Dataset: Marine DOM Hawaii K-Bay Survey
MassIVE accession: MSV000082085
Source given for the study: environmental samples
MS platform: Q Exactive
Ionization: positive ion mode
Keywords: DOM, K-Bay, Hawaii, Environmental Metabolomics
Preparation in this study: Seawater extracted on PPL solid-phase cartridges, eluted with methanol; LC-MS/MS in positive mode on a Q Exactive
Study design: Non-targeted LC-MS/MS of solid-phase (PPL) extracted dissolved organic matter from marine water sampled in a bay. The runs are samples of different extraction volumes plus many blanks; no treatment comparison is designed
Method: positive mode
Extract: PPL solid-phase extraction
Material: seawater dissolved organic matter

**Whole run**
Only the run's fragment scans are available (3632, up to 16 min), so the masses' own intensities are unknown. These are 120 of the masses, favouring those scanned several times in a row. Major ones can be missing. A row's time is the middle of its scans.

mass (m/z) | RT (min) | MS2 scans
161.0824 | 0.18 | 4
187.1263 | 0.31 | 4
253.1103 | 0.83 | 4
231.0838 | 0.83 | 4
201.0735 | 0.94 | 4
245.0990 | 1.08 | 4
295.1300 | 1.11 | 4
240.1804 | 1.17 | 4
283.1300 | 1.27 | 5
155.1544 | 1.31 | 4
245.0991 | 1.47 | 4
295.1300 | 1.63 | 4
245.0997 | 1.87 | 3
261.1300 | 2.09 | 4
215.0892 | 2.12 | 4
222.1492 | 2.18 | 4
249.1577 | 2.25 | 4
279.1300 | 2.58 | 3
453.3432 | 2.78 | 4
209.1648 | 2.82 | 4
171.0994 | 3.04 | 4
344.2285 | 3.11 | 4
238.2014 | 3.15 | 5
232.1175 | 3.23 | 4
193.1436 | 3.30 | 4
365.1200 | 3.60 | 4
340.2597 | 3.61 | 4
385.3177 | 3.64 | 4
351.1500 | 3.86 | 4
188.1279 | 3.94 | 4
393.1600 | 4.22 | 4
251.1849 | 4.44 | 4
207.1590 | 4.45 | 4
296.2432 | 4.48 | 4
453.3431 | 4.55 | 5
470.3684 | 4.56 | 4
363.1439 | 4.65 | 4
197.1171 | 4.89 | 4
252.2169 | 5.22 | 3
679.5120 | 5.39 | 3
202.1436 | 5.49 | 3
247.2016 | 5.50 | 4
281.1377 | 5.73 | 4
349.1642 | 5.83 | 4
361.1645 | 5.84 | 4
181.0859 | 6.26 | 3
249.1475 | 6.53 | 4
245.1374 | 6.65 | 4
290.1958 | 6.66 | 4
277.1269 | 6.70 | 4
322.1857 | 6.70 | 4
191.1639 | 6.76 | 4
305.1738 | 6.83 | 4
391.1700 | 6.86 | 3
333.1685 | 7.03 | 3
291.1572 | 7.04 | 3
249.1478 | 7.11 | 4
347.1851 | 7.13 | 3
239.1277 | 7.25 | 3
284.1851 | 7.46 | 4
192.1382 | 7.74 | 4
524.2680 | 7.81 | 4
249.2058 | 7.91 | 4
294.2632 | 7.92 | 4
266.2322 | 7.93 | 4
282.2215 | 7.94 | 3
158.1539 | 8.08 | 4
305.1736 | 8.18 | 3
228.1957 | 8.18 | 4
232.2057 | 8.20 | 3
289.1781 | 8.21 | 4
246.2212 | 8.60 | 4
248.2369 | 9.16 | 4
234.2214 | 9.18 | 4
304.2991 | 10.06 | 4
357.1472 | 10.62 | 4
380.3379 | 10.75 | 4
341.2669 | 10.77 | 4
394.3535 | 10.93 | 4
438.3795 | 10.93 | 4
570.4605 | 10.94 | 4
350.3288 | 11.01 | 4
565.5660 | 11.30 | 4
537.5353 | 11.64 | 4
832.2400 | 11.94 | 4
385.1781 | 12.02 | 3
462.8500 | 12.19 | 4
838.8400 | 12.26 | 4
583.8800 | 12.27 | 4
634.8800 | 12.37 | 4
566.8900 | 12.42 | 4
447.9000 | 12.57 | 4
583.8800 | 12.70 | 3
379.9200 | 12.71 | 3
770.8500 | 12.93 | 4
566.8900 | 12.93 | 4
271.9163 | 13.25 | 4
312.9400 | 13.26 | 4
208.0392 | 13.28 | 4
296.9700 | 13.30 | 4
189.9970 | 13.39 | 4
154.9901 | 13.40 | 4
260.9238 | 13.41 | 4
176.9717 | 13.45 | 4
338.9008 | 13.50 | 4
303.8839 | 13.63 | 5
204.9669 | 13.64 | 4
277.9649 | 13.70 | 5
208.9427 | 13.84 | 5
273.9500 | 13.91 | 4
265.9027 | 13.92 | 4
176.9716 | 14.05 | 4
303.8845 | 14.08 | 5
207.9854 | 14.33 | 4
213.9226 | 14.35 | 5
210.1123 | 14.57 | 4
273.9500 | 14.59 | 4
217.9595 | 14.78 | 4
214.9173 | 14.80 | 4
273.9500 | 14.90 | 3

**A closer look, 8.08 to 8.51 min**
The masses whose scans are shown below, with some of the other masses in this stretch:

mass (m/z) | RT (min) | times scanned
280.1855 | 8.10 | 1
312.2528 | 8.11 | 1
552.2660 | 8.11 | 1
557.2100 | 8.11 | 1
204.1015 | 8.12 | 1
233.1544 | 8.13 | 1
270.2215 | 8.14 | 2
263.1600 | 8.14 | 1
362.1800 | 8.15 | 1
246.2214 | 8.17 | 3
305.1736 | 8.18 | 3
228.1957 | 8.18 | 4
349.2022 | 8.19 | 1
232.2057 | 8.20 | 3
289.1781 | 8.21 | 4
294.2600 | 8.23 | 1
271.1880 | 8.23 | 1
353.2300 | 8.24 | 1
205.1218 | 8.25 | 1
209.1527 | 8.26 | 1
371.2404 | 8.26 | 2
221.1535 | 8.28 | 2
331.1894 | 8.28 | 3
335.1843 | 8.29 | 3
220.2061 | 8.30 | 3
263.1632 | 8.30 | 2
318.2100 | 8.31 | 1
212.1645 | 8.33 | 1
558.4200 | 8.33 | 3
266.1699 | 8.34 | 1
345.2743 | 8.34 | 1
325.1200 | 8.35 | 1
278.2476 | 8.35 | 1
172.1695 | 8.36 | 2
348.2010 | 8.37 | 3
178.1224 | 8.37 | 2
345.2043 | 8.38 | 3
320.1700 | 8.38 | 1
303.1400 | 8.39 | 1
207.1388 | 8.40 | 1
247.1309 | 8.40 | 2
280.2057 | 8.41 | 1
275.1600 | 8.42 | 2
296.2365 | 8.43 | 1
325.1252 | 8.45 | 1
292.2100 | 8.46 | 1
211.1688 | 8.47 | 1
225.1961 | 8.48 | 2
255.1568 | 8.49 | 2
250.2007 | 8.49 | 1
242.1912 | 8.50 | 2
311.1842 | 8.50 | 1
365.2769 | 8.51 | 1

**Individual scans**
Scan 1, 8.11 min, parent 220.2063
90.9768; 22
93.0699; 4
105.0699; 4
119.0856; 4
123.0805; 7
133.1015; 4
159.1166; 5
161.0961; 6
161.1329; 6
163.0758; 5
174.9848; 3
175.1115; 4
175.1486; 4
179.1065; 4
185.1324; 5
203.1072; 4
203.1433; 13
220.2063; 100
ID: Best ion formula, uncertain: C15H26N+.

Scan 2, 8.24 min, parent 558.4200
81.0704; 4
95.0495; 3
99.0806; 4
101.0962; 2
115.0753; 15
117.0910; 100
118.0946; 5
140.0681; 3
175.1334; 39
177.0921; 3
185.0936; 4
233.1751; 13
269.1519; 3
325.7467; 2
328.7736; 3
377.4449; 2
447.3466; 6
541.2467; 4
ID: Tentatively PPG (9), CC(O)COC(C)COC(C)COC(C)COC(C)COC(C)COC(C)COC(C)COC(C)CO (C27H56O10, [M+NH4]+). Class: Organooxygen compounds.
Fragment ions: 115.0753 = C6H11O2+; 117.0910 = C6H13O2+; 175.1334 = C9H19O3+; 233.1751 = C12H25O4+
Possible structures for C27H56O10 [M+NH4]+ (probability): PPG (9), CC(O)COC(C)COC(C)COC(C)COC(C)COC(C)COC(C)COC(C)COC(C)CO: 66%; something else: 34%

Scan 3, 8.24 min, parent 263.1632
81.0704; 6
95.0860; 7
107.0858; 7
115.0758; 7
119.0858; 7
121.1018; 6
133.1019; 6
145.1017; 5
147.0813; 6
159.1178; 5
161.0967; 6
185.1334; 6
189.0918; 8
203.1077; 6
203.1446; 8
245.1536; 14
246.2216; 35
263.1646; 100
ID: Ion formula C16H23O3+; adduct and structure open.
Fragment ions: 81.0704 = C6H9+; 95.0860 = C7H11+; 107.0858 = C8H11+; 115.0758 = C6H11O2+; 119.0858 = C9H11+; 121.1018 = C9H13+; 133.1019 = C10H13+; 145.1017 = C11H13+; 147.0813 = C10H11O+; 159.1178 = C12H15+; 161.0967 = C11H13O+; 185.1334 = C14H17+ (C2H6O3 lost); 189.0918 = C12H13O2+ (C4H10O lost); 203.1077 = C13H15O2+ (C3H8O lost); 203.1446 = C14H19O+ (C2H4O2 lost); 245.1536 = C16H21O2+ (H2O lost); 263.1646 = precursor

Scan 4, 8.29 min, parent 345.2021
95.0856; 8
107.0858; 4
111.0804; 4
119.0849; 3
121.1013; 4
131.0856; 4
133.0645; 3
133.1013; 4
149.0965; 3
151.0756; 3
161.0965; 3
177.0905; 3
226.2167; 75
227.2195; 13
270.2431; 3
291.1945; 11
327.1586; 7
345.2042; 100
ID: Low-mass fragments fit 121.1013 C9H13+, 95.0856 C7H11+. Tentative formulas, best first: C16H29N2O6+, score 0.10.

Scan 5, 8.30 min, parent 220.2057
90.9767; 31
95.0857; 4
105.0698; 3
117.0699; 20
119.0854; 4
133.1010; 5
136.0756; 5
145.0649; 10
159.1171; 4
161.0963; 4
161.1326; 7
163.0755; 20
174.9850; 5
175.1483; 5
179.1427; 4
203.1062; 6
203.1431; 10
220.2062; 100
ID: Best ion formula, uncertain: C15H26N+.

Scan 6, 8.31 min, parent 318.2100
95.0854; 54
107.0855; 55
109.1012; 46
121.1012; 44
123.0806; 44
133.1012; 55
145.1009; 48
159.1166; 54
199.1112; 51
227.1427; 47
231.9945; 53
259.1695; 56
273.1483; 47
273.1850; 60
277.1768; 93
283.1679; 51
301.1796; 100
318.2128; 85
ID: Low-mass fragments fit 109.1012 C8H13+, 107.0855 C8H11+, 95.0854 C7H11+.

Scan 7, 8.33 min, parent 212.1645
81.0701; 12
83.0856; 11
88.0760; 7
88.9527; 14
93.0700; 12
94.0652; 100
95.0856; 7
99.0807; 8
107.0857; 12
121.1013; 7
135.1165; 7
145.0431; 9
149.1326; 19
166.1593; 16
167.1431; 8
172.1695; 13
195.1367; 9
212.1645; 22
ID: Ion formula C12H22NO2+; adduct and structure open.
Fragment ions: 81.0701 = C6H9+; 83.0856 = C6H11+; 88.0760 = C4H10NO+; 93.0700 = C7H9+; 94.0652 = C6H8N+; 95.0856 = C7H11+; 99.0807 = C6H11O+; 107.0857 = C8H11+; 121.1013 = C9H13+ (C3H9NO2 lost); 135.1165 = C10H15+ (C2H7NO2 lost); 149.1326 = C11H17+ (CH5NO2 lost); 166.1593 = C11H20N+ (CH2O2 lost); 167.1431 = C11H19O+ (CH3NO lost); 195.1367 = C12H19O2+ (NH3 lost); 212.1645 = precursor

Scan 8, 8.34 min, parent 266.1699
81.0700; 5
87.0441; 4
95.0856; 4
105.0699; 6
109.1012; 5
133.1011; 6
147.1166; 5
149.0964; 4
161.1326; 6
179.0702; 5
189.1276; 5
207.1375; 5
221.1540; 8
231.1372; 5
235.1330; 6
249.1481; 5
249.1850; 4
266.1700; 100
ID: Low-mass fragments fit 161.1326 C12H17+, 147.1166 C11H15+, 133.1011 C10H13+, 109.1012 C8H13+, 105.0699 C8H9+, 95.0856 C7H11+, 87.0441 C4H7O2+, 81.0700 C6H9+.

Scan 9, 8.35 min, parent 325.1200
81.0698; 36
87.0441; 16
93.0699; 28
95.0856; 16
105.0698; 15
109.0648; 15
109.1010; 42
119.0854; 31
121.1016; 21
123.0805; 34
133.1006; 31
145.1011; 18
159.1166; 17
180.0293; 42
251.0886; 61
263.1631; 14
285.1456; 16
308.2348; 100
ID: Low-mass fragments fit 159.1166 C12H15+, 145.1011 C11H13+, 121.1016 C9H13+, 119.0854 C9H11+, 109.1010 C8H13+, 105.0698 C8H9+, 95.0856 C7H11+, 93.0699 C7H9+, 87.0441 C4H7O2+, 81.0698 C6H9+.

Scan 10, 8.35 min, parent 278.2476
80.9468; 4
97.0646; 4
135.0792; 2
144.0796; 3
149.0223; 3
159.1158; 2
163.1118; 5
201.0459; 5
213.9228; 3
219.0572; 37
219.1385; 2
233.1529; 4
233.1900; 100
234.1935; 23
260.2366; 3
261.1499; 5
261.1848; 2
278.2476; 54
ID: Best ion formula, uncertain: C18H32NO+.
Fragment ions: 163.1118 = C11H15O+; 233.1900 = C16H25O+ (C2H7N lost); 278.2476 = precursor

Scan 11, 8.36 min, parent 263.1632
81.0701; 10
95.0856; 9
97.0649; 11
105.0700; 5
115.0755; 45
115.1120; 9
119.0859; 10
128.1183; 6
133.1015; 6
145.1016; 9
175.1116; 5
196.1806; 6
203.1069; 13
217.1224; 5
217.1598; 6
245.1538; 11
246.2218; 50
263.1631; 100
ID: Likely formula C16H22O3 ([M+H]+, ion C16H23O3+).
Fragment ions: 81.0701 = C6H9+; 95.0856 = C7H11+; 97.0649 = C6H9O+; 105.0700 = C8H9+; 115.0755 = C6H11O2+; 115.1120 = C7H15O+; 119.0859 = C9H11+; 133.1015 = C10H13+; 145.1016 = C11H13+; 175.1116 = C12H15O+ (C4H8O2 lost); 203.1069 = C13H15O2+ (C3H8O lost); 217.1224 = C14H17O2+ (C2H6O lost); 217.1598 = C15H21O+ (CH2O2 lost); 245.1538 = C16H21O2+ (H2O lost); 263.1631 = precursor

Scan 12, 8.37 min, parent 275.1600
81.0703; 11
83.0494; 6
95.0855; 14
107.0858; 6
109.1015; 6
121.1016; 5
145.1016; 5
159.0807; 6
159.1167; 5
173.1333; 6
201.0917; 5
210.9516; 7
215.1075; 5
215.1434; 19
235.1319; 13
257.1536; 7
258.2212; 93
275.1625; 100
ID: Low-mass fragments fit 173.1333 C13H17+, 145.1016 C11H13+, 121.1016 C9H13+, 109.1015 C8H13+, 107.0858 C8H11+, 95.0855 C7H11+, 81.0703 C6H9+.

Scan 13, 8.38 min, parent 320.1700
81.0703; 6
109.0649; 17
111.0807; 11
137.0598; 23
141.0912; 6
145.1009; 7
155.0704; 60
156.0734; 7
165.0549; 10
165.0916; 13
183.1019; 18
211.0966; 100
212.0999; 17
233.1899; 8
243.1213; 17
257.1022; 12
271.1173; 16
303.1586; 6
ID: Likely formula C14H22O7 ([M+NH4]+, ion C14H26NO7+).
Fragment ions: 81.0703 = C6H9+; 109.0649 = C7H9O+; 111.0807 = C7H11O+; 137.0598 = C8H9O2+; 141.0912 = C8H13O2+; 145.1009 = C11H13+; 155.0704 = C8H11O3+; 165.0549 = C9H9O3+; 165.0916 = C10H13O2+; 183.1019 = C10H15O3+; 211.0966 = C11H15O4+; 243.1213 = C12H19O5+ (C2H7NO2 lost); 257.1022 = C12H17O6+; 271.1173 = C13H19O6+

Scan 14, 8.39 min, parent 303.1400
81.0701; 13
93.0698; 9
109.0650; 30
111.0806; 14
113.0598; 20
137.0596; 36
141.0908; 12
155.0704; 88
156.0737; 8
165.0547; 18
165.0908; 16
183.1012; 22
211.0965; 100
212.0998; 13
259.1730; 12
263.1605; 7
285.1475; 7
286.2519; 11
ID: Low-mass fragments fit 93.0698 C7H9+, 81.0701 C6H9+.

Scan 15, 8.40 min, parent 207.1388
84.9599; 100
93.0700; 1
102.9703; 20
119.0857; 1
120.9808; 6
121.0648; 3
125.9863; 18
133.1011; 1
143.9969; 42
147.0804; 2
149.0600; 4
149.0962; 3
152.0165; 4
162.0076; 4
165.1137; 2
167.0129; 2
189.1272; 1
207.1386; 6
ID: Best ion formula, uncertain: C13H19O2+. The call may need more than this one scan. Much of the strong signal is not assigned to this ion.

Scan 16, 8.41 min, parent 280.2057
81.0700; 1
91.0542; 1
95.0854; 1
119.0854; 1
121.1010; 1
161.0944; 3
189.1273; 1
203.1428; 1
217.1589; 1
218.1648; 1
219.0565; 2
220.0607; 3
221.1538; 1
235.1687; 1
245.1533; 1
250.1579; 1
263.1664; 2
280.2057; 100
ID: Low-mass fragments fit 121.1010 C9H13+, 119.0854 C9H11+, 95.0854 C7H11+, 91.0542 C7H7+, 81.0700 C6H9+. Often a marker: 91.0542 (benzyl or tropylium); isomers are possible.

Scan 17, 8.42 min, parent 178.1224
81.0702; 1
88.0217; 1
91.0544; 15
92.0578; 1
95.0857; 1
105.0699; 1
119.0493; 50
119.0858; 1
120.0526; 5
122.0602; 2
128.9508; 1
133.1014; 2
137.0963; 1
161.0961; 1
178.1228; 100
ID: Ion formula C11H16NO+; adduct and structure open.
Fragment ions: 91.0544 = C7H7+ (C4H9NO lost); 119.0493 = C8H7O+ (C3H9N lost); 122.0602 = C7H8NO+ (C4H8 lost); 178.1228 = precursor

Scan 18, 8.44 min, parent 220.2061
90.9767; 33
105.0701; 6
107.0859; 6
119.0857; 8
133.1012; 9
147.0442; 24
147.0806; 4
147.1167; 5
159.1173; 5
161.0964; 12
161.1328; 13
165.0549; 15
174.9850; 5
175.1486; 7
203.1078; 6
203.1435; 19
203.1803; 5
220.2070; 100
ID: Best ion formula, uncertain: C15H26N+.

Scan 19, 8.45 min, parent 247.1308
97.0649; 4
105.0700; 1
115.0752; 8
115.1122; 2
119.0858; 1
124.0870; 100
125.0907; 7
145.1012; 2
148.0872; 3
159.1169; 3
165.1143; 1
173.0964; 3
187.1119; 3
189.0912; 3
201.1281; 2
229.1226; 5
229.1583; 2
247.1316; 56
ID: Best ion formula, uncertain: C13H20NaO3+. This ion alone may not settle the call.
Fragment ions: 115.0752 = C6H11O2+; 247.1316 = precursor

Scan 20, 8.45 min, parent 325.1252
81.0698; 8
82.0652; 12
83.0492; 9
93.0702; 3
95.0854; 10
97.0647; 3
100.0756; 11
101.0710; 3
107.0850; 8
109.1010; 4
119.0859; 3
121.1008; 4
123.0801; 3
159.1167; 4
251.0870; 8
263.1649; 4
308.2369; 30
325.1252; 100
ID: Elutes with scan 13, and the two masses fit one molecule, C14H22O7, as [M+NH4]+ there and [M+Na]+ here. That would make the ion C14H22NaO7+.

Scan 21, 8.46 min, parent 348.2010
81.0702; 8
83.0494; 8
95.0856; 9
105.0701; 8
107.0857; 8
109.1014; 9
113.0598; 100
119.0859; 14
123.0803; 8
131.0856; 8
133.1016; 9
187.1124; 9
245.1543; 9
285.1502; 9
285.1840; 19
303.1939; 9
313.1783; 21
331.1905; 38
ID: Best ion formula, uncertain: C16H30NO7+. This scan alone may not settle the call.
Fragment ions: 81.0702 = C6H9+; 83.0494 = C5H7O+; 95.0856 = C7H11+; 105.0701 = C8H9+; 107.0857 = C8H11+; 109.1014 = C8H13+; 113.0598 = C6H9O2+; 119.0859 = C9H11+; 123.0803 = C8H11O+; 131.0856 = C10H11+; 133.1016 = C10H13+; 187.1124 = C13H15O+
Possible structures for C16H26O7 [M+NH4]+ (probability): Tetraethylene glycol dimethacrylate, C=C(C)C(=O)OCCOCCOCCOCCOC(=O)C(=C)C: 21%; something else: 79%

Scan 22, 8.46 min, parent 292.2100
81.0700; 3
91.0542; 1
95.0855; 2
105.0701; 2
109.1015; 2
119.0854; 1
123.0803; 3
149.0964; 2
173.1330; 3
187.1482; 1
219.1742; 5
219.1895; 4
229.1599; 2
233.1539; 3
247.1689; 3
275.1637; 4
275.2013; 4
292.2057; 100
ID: Low-mass fragments fit 173.1330 C13H17+, 119.0854 C9H11+, 109.1015 C8H13+, 105.0701 C8H9+, 95.0855 C7H11+, 91.0542 C7H7+, 81.0700 C6H9+. Often a marker: 91.0542 (benzyl or tropylium); isomers are possible.

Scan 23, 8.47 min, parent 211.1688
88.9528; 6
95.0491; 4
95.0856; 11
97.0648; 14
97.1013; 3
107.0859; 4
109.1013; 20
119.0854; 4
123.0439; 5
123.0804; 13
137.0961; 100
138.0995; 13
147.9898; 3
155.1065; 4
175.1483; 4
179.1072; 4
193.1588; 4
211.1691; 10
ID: Likely formula C13H22O2 ([M+H]+, ion C13H23O2+).
Fragment ions: 95.0491 = C6H7O+; 95.0856 = C7H11+; 97.0648 = C6H9O+; 109.1013 = C8H13+; 123.0804 = C8H11O+ (C5H12O lost); 137.0961 = C9H13O+ (C4H10O lost); 211.1691 = precursor

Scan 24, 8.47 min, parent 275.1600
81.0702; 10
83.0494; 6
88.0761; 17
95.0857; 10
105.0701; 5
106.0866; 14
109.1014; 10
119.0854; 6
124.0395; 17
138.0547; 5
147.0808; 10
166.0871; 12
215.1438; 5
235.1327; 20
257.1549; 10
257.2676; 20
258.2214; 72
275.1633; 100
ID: Low-mass fragments fit 119.0854 C9H11+, 109.1014 C8H13+, 106.0866 C4H12NO2+, 105.0701 C8H9+, 95.0857 C7H11+, 88.0761 C4H10NO+, 81.0702 C6H9+.

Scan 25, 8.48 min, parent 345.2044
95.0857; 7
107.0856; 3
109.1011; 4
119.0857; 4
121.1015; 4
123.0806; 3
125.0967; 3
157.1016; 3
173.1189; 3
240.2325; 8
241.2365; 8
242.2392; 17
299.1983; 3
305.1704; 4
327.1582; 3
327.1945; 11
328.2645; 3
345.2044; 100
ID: Best ion formula, uncertain: C21H29O4+. This scan alone may not settle the call.
Fragment ions: 95.0857 = C7H11+; 107.0856 = C8H11+; 109.1011 = C8H13+; 119.0857 = C9H11+; 121.1015 = C9H13+; 123.0806 = C8H11O+; 125.0967 = C8H13O+; 157.1016 = C12H13+; 327.1945 = C21H27O3+ (H2O lost); 345.2044 = precursor

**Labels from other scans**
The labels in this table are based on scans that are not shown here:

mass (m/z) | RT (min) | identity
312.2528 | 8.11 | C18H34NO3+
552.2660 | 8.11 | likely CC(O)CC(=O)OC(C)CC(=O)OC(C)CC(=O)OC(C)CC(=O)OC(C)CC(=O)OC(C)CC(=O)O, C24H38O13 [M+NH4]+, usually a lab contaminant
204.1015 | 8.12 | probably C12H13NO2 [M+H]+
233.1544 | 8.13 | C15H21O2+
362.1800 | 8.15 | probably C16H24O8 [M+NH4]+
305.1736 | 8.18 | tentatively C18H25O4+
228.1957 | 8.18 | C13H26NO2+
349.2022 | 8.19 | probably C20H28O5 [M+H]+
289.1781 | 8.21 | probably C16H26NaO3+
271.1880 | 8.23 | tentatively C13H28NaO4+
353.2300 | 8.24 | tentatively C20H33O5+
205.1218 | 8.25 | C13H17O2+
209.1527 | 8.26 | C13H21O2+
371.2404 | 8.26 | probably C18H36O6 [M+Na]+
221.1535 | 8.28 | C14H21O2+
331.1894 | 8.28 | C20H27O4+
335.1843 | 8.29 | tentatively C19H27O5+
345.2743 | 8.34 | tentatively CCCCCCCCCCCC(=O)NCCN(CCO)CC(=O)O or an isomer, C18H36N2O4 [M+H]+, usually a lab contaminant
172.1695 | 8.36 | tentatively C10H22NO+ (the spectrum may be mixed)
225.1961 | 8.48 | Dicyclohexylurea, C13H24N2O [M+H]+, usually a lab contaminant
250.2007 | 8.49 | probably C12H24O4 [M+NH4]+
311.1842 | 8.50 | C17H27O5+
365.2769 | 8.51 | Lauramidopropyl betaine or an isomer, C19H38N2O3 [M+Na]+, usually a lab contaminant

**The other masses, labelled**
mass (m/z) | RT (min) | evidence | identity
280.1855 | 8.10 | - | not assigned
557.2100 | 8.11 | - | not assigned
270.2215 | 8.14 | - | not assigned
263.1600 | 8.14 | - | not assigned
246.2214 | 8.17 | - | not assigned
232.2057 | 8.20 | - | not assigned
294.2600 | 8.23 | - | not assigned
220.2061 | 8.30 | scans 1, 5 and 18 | tentatively C15H26N+
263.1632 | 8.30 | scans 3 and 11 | probably C16H22O3 [M+H]+
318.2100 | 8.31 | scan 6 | not assigned
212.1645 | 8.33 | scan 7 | C12H22NO2+
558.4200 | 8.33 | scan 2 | tentatively PPG (9), C27H56O10 [M+NH4]+, usually a lab contaminant
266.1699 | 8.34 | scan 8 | not assigned
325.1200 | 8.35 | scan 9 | not assigned
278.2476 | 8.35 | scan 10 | tentatively C18H32NO+
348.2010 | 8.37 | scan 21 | tentatively C16H30NO7+
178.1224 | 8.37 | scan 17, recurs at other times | C11H16NO+ (perhaps background, or a peak's tail)
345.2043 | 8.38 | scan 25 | tentatively C21H29O4+
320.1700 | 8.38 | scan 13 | probably C14H22O7 [M+NH4]+
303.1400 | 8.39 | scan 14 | not assigned
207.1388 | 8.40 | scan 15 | tentatively C13H19O2+ (the spectrum may be mixed)
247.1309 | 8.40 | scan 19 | tentatively C13H20NaO3+
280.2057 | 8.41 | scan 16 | not assigned
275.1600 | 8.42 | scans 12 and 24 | not assigned
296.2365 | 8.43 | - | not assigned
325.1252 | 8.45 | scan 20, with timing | probably [M+Na]+ of the molecule that gives 320.1700 (C14H22O7)
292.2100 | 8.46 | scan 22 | not assigned
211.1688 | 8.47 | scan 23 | probably C13H22O2 [M+H]+
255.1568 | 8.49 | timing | probably [M+Na]+ of the molecule that gives 250.2007 (C12H24O4)
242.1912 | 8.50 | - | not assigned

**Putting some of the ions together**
- At 8.38 min, 2 masses probably come from one molecule, C14H22O7: 320.1700 [M+NH4]+ and 325.1252 [M+Na]+.
- At 8.49 min, 2 masses probably come from one molecule, C12H24O4: 250.2007 [M+NH4]+ and 255.1568 [M+Na]+.